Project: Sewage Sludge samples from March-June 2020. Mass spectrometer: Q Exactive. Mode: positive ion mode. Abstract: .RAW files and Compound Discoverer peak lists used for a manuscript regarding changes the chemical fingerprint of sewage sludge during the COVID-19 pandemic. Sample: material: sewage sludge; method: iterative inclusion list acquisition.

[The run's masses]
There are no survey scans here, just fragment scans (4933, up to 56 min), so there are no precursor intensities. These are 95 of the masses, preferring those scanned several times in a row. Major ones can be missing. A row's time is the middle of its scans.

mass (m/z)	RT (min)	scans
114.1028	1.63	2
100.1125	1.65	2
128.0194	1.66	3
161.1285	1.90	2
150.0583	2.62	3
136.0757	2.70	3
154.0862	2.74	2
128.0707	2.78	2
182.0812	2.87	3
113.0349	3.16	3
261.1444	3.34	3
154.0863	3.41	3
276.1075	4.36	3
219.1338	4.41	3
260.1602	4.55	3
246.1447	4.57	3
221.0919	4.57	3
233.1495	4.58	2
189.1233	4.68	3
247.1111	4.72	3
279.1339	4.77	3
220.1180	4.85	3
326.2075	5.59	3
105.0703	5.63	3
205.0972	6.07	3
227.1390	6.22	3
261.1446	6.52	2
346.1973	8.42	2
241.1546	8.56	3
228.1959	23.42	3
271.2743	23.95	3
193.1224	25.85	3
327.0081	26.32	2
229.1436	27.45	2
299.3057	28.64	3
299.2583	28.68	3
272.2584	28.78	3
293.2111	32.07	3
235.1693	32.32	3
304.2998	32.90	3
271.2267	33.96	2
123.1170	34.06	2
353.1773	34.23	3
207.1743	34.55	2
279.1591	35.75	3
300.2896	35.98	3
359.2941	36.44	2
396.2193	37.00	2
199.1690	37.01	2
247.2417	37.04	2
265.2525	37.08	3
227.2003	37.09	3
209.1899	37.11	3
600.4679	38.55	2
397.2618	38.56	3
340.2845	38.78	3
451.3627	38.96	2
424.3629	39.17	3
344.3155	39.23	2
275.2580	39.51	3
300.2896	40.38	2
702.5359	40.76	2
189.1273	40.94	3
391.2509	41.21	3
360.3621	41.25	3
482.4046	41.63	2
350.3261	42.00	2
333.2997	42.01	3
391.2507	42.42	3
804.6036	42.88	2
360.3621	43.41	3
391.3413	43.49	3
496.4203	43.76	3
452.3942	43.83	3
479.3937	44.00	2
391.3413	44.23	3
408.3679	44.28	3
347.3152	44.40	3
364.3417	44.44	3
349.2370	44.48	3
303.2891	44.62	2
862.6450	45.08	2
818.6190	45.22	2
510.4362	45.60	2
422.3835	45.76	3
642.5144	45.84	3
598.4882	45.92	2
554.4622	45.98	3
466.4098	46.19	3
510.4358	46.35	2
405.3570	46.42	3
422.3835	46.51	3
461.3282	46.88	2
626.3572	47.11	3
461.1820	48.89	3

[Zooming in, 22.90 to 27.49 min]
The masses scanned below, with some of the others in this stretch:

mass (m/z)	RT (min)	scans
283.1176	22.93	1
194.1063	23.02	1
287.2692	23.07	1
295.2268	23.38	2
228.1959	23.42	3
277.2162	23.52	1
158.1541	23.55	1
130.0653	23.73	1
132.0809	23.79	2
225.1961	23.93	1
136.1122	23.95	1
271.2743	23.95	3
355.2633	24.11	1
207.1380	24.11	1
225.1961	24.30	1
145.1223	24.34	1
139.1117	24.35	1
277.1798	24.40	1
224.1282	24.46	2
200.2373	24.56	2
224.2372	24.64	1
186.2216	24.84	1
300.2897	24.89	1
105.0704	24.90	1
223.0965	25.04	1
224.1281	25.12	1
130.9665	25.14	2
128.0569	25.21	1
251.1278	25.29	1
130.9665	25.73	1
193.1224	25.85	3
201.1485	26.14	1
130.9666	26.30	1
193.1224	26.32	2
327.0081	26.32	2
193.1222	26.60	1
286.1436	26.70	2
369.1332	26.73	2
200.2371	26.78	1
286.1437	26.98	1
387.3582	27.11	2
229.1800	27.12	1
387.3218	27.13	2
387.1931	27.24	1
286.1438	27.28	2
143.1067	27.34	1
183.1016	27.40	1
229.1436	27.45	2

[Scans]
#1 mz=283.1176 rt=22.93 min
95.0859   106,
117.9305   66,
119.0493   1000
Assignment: Ion formula probably C14H19O6+. Estimated probability 0.90.
Peaks:
119.0493 C8H7O+ loss of C6H12O5
95.0859 C7H11+ loss of C7H8O6

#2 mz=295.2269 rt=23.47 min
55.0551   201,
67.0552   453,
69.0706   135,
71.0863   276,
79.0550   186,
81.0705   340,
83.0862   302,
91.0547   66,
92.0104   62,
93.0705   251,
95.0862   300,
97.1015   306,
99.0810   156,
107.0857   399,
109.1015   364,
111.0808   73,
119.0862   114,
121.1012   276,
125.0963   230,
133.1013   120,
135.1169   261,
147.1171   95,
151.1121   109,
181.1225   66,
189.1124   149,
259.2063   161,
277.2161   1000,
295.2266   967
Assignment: Composition C18H31O3+; not identified further. Estimated probability 1.00.
Peaks:
295.2266 precursor
259.2063 C18H27O+ loss of 2 H2O
181.1225 C11H17O2+ loss of C7H14O
151.1121 C10H15O+ loss of C8H16O2
147.1171 C11H15+ loss of C7H16O3
135.1169 C10H15+ loss of C8H16O3
133.1013 C10H13+ loss of C8H18O3
125.0963 C8H13O+ loss of C10H18O2
121.1012 C9H13+ loss of C9H18O3
119.0862 C9H11+ loss of C9H20O3
111.0808 C7H11O+ loss of C11H20O2
109.1015 C8H13+ loss of C10H18O3
107.0857 C8H11+ loss of C10H20O3
99.0810 C6H11O+ loss of C12H20O2
97.1015 C7H13+ loss of C11H18O3
95.0862 C7H11+
93.0705 C7H9+
91.0547 C7H7+
83.0862 C6H11+
81.0705 C6H9+
79.0550 C6H7+
71.0863 C5H11+
69.0706 C5H9+
67.0552 C5H7+
55.0551 C4H7+

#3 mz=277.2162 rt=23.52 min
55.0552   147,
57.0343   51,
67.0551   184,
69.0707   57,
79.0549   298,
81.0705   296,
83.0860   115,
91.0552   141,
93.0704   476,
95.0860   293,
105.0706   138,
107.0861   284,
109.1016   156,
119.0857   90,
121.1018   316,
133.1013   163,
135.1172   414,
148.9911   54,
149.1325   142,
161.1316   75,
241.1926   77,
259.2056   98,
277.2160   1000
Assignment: Composition C18H29O2+; not identified further. Estimated probability 1.00.
Peaks:
277.2160 precursor
149.1325 C11H17+ loss of C7H12O2
135.1172 C10H15+ loss of C8H14O2
133.1013 C10H13+ loss of C8H16O2
121.1018 C9H13+ loss of C9H16O2
119.0857 C9H11+ loss of C9H18O2
109.1016 C8H13+ loss of C10H16O2
107.0861 C8H11+ loss of C10H18O2
105.0706 C8H9+ loss of C10H20O2
95.0860 C7H11+ loss of C11H18O2
93.0704 C7H9+ loss of C11H20O2
91.0552 C7H7+ loss of C11H22O2
83.0860 C6H11+ loss of C12H18O2
81.0705 C6H9+ loss of C12H20O2
79.0549 C6H7+ loss of C12H22O2
69.0707 C5H9+
67.0551 C5H7+
57.0343 C3H5O+
55.0552 C4H7+

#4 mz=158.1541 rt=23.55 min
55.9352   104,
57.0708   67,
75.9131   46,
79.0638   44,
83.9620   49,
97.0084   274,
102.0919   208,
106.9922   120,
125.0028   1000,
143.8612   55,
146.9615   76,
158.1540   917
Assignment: C9H20NO+; most likely C9H19NO as [M+H]+. No structure assigned. Much of the strong signal is not assigned to this ion.

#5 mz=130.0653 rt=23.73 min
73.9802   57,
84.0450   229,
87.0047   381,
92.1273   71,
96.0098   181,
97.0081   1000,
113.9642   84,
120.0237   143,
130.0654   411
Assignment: Ion formula probably C9H8N+. This spectrum alone may not be enough to confirm it. Much of the strong signal is not assigned to this ion.

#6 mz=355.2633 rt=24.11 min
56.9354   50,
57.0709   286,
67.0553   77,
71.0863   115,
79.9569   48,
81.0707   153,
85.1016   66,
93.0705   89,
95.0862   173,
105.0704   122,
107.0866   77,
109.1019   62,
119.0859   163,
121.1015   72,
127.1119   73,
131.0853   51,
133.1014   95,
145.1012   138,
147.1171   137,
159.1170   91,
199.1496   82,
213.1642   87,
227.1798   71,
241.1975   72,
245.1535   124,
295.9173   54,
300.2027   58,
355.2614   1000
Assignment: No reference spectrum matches. No confident formula. Fragments with one fitting formula: 159.1170 C12H15+, 147.1171 C11H15+, 133.1014 C10H13+, 127.1119 C8H15O+, 121.1015 C9H13+, 119.0859 C9H11+, 109.1019 C8H13+, 105.0704 C8H9+, 95.0862 C7H11+, 93.0705 C7H9+, 85.1016 C6H13+, 71.0863 C5H11+.

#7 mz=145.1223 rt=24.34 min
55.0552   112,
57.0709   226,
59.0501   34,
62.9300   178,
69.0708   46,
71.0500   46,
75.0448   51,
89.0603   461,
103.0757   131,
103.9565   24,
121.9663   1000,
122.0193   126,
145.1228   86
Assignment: C8H17O2+; most likely C8H16O2 as [M+H]+. No structure assigned. Much of the strong signal is not assigned to this ion.

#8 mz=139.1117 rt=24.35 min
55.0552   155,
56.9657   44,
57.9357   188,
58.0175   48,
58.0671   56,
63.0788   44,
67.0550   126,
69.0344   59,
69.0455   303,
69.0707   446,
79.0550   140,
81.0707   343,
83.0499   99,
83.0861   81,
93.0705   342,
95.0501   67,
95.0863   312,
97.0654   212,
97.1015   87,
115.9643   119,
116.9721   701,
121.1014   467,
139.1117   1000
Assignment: Composition C9H15O+; not identified further. Estimated probability 1.00.
Peaks:
139.1117 precursor
121.1014 C9H13+ loss of H2O
97.1015 C7H13+ loss of C2H2O
97.0654 C6H9O+ loss of C3H6
95.0863 C7H11+ loss of C2H4O
95.0501 C6H7O+ loss of C3H8
93.0705 C7H9+ loss of C2H6O
83.0861 C6H11+ loss of C3H4O
83.0499 C5H7O+ loss of C4H8
81.0707 C6H9+ loss of C3H6O
79.0550 C6H7+ loss of C3H8O
69.0707 C5H9+ loss of C4H6O
69.0344 C4H5O+ loss of C5H10
67.0550 C5H7+ loss of C4H8O
55.0552 C4H7+ loss of C5H8O

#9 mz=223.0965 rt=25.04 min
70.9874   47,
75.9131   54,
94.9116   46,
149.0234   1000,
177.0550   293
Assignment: Tentatively Diethyl phthalate, CCOC(=O)c1ccccc1C(=O)OCC (C12H14O4, [M+H]+). Estimated probability 0.68.
Peaks:
177.0550 C10H9O3+ loss of C2H6O
149.0234 C8H5O3+ loss of C4H10O
Chance of each structure for C12H14O4 [M+H]+:
Diethyl phthalate, CCOC(=O)c1ccccc1C(=O)OCC (0.68)
Monobutyl phthalate, CCCCOC(=O)c1ccccc1C(=O)O (0.06)
something else (0.26)

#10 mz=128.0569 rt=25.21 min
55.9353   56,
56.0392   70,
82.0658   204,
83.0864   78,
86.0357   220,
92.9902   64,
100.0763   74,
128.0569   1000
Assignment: Likely Ammeline, Nc1nc(N)nc(O)n1 (C3H5N5O, [M+H]+).

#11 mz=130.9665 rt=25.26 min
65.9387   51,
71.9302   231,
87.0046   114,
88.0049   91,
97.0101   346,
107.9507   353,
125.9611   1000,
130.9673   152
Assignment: Likely inorganic or metal-containing ion. Estimated probability 0.80.

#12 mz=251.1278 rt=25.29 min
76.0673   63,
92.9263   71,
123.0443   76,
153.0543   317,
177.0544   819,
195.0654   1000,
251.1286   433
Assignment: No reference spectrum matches. No confident formula. Mass differences fit C4H8 to 195.0654. Fragments with one fitting formula: 123.0443 C7H7O2+.

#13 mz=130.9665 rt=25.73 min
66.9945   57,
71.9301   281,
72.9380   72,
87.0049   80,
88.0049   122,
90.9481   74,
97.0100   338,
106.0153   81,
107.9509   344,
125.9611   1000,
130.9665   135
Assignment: Likely inorganic or metal-containing ion. Estimated probability 0.80.

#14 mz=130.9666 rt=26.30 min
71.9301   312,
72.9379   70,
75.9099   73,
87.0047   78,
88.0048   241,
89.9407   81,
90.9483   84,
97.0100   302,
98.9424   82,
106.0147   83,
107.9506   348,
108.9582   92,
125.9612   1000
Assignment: Likely inorganic or metal-containing ion. Estimated probability 0.80.

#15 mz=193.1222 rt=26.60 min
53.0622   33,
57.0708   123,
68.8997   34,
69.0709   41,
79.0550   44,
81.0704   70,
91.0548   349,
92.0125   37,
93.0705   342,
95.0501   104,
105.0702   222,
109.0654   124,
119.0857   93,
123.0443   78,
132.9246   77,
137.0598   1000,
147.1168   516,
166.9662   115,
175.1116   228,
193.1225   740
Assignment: Tentatively Senkyunolide A, CCCCC1OC(=O)C2=C1CCC=C2 or a related isomer (C12H16O2, [M+H]+). Estimated probability 0.50.
Peaks:
193.1225 precursor
175.1116 C12H15O+ loss of H2O
147.1168 C11H15+ loss of CH2O2
137.0598 C8H9O2+ loss of C4H8
123.0443 C7H7O2+ loss of C5H10
119.0857 C9H11+ loss of C3H6O2
109.0654 C7H9O+ loss of C5H8O
105.0702 C8H9+ loss of C4H8O2
95.0501 C6H7O+ loss of C6H10O
93.0705 C7H9+ loss of C5H8O2
91.0548 C7H7+ loss of C5H10O2
81.0704 C6H9+ loss of C6H8O2
79.0550 C6H7+ loss of C6H10O2
69.0709 C5H9+ loss of C7H8O2
57.0708 C4H9+ loss of C8H8O2
Chance of each structure for C12H16O2 [M+H]+:
Senkyunolide A, CCCCC1OC(=O)C2=C1CCC=C2 (0.46)
something else (0.54)

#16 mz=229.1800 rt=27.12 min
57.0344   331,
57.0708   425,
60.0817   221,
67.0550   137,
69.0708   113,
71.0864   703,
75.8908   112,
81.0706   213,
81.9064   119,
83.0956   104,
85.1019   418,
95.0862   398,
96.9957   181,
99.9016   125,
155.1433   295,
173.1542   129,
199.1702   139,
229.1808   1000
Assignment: Probably MG 10:0, C13H26O4, as [M+H-H2O]+. Estimated probability 0.72.
Peaks:
229.1808 precursor
199.1702 C12H23O2+ loss of CH2O
173.1542 C10H21O2+ loss of C3H4O
155.1433 C10H19O+ loss of C3H6O2
95.0862 C7H11+ loss of C6H14O3
85.1019 C6H13+ loss of C7H12O3
81.0706 C6H9+ loss of C7H16O3
71.0864 C5H11+ loss of C8H14O3
69.0708 C5H9+ loss of C8H16O3
67.0550 C5H7+ loss of C8H18O3
57.0708 C4H9+ loss of C9H16O3
57.0344 C3H5O+ loss of C10H20O2

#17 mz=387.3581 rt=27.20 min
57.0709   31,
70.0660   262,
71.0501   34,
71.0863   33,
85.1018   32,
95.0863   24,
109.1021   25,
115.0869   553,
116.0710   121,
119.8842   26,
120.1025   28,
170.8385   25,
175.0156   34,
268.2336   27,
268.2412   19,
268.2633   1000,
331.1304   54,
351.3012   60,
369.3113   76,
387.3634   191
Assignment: Ion formula probably C22H47N2O3+.

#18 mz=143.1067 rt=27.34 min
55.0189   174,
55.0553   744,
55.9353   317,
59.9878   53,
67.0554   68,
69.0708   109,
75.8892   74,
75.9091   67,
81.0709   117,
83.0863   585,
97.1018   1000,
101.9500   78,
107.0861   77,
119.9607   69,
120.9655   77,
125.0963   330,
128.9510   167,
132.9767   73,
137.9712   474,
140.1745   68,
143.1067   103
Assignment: Ion formula probably C8H15O2+. This spectrum alone may not be enough to confirm it. Estimated probability 0.78.
Peaks:
143.1067 precursor
125.0963 C8H13O+ loss of H2O
107.0861 C8H11+ loss of 2 H2O
97.1018 C7H13+ loss of CH2O2
83.0863 C6H11+ loss of C2H4O2
81.0709 C6H9+ loss of C2H6O2
69.0708 C5H9+ loss of C3H6O2
67.0554 C5H7+ loss of C3H8O2
55.0553 C4H7+ loss of C4H8O2
55.0189 C3H3O+ loss of C5H12O
Chance of each structure for C8H14O2 [M+H]+:
gamma-Octanolactone, CCCCC1CCC(=O)O1 (0.37)
CCCC1CCCC(=O)O1 (0.12)
something else (0.51)

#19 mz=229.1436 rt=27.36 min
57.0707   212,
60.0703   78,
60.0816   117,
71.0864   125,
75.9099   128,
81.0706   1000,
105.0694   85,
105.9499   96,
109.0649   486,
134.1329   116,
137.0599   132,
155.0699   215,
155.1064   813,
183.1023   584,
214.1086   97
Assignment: Ion formula probably C12H21O4+. This spectrum alone may not be enough to confirm it. Estimated probability 0.84.
Peaks:
183.1023 C10H15O3+ loss of C2H6O
155.1064 C9H15O2+ loss of C3H6O2
155.0699 C8H11O3+ loss of C4H10O
109.0649 C7H9O+ loss of C5H12O3
105.0694 C8H9+
81.0706 C6H9+ loss of C6H12O4
71.0864 C5H11+ loss of C7H10O4
57.0707 C4H9+ loss of C8H12O4
Chance of each structure for C12H20O4 [M+H]+:
diethyl cyclohexane-1,4-dicarboxylate, CCOC(=O)C1CCC(C(=O)OCC)CC1 (0.05)
Diethyl hexahydrophthalate, CCOC(=O)C1CCCCC1C(=O)OCC (0.05)
diethyl cyclohexane-1,3-dicarboxylate, CCOC(=O)C1CCCC(C(=O)OCC)C1 (0.04)
something else (0.86)

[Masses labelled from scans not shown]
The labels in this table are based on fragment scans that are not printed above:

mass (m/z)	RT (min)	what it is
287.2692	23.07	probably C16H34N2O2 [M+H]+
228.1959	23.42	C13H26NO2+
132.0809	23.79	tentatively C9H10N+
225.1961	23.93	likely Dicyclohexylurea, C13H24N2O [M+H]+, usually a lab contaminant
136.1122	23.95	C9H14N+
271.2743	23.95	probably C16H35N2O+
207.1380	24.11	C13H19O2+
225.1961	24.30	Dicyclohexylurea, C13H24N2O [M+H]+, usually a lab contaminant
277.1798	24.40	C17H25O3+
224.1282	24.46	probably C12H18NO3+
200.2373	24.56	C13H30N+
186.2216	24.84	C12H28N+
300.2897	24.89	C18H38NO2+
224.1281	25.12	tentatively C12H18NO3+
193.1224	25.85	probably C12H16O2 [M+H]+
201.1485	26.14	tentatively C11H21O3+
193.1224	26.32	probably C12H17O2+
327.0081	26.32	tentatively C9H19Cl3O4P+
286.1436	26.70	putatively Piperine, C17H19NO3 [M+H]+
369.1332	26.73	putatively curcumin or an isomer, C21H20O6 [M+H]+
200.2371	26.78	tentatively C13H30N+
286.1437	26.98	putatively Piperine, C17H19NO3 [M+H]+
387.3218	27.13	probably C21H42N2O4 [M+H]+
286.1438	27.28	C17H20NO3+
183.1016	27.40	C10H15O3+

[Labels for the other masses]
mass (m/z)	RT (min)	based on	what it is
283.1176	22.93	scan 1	tentatively C14H19O6+
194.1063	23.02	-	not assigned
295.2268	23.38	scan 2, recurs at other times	C18H31O3+ (perhaps background, or a peak's tail)
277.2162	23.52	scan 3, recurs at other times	C18H29O2+ (perhaps background, or a peak's tail)
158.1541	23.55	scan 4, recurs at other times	probably C9H19NO [M+H]+ (the spectrum may be mixed) (perhaps background, or a peak's tail)
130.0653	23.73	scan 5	tentatively C9H8N+ (the spectrum may be mixed)
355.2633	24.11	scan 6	not assigned
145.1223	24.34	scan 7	probably C8H16O2 [M+H]+ (the spectrum may be mixed)
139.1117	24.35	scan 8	C9H15O+
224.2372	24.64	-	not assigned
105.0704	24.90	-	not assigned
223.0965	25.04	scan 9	tentatively Diethyl phthalate, C12H14O4 [M+H]+, usually a lab contaminant
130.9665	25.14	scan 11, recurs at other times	probably an inorganic or metal-containing ion (perhaps background, or a peak's tail)
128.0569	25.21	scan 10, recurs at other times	likely Ammeline, C3H5N5O [M+H]+ (perhaps background, or a peak's tail)
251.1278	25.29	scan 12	not assigned
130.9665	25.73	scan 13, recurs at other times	probably an inorganic or metal-containing ion (perhaps background, or a peak's tail)
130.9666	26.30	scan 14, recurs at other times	probably an inorganic or metal-containing ion (perhaps background, or a peak's tail)
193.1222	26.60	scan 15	tentatively Senkyunolide A or an isomer, C12H16O2 [M+H]+
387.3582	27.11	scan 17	tentatively C22H47N2O3+
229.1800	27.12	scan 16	likely MG 10:0, C13H26O4 [M+H-H2O]+
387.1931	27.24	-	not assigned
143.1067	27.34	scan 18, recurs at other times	tentatively C8H15O2+ (perhaps background, or a peak's tail)
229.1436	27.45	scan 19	tentatively C12H21O4+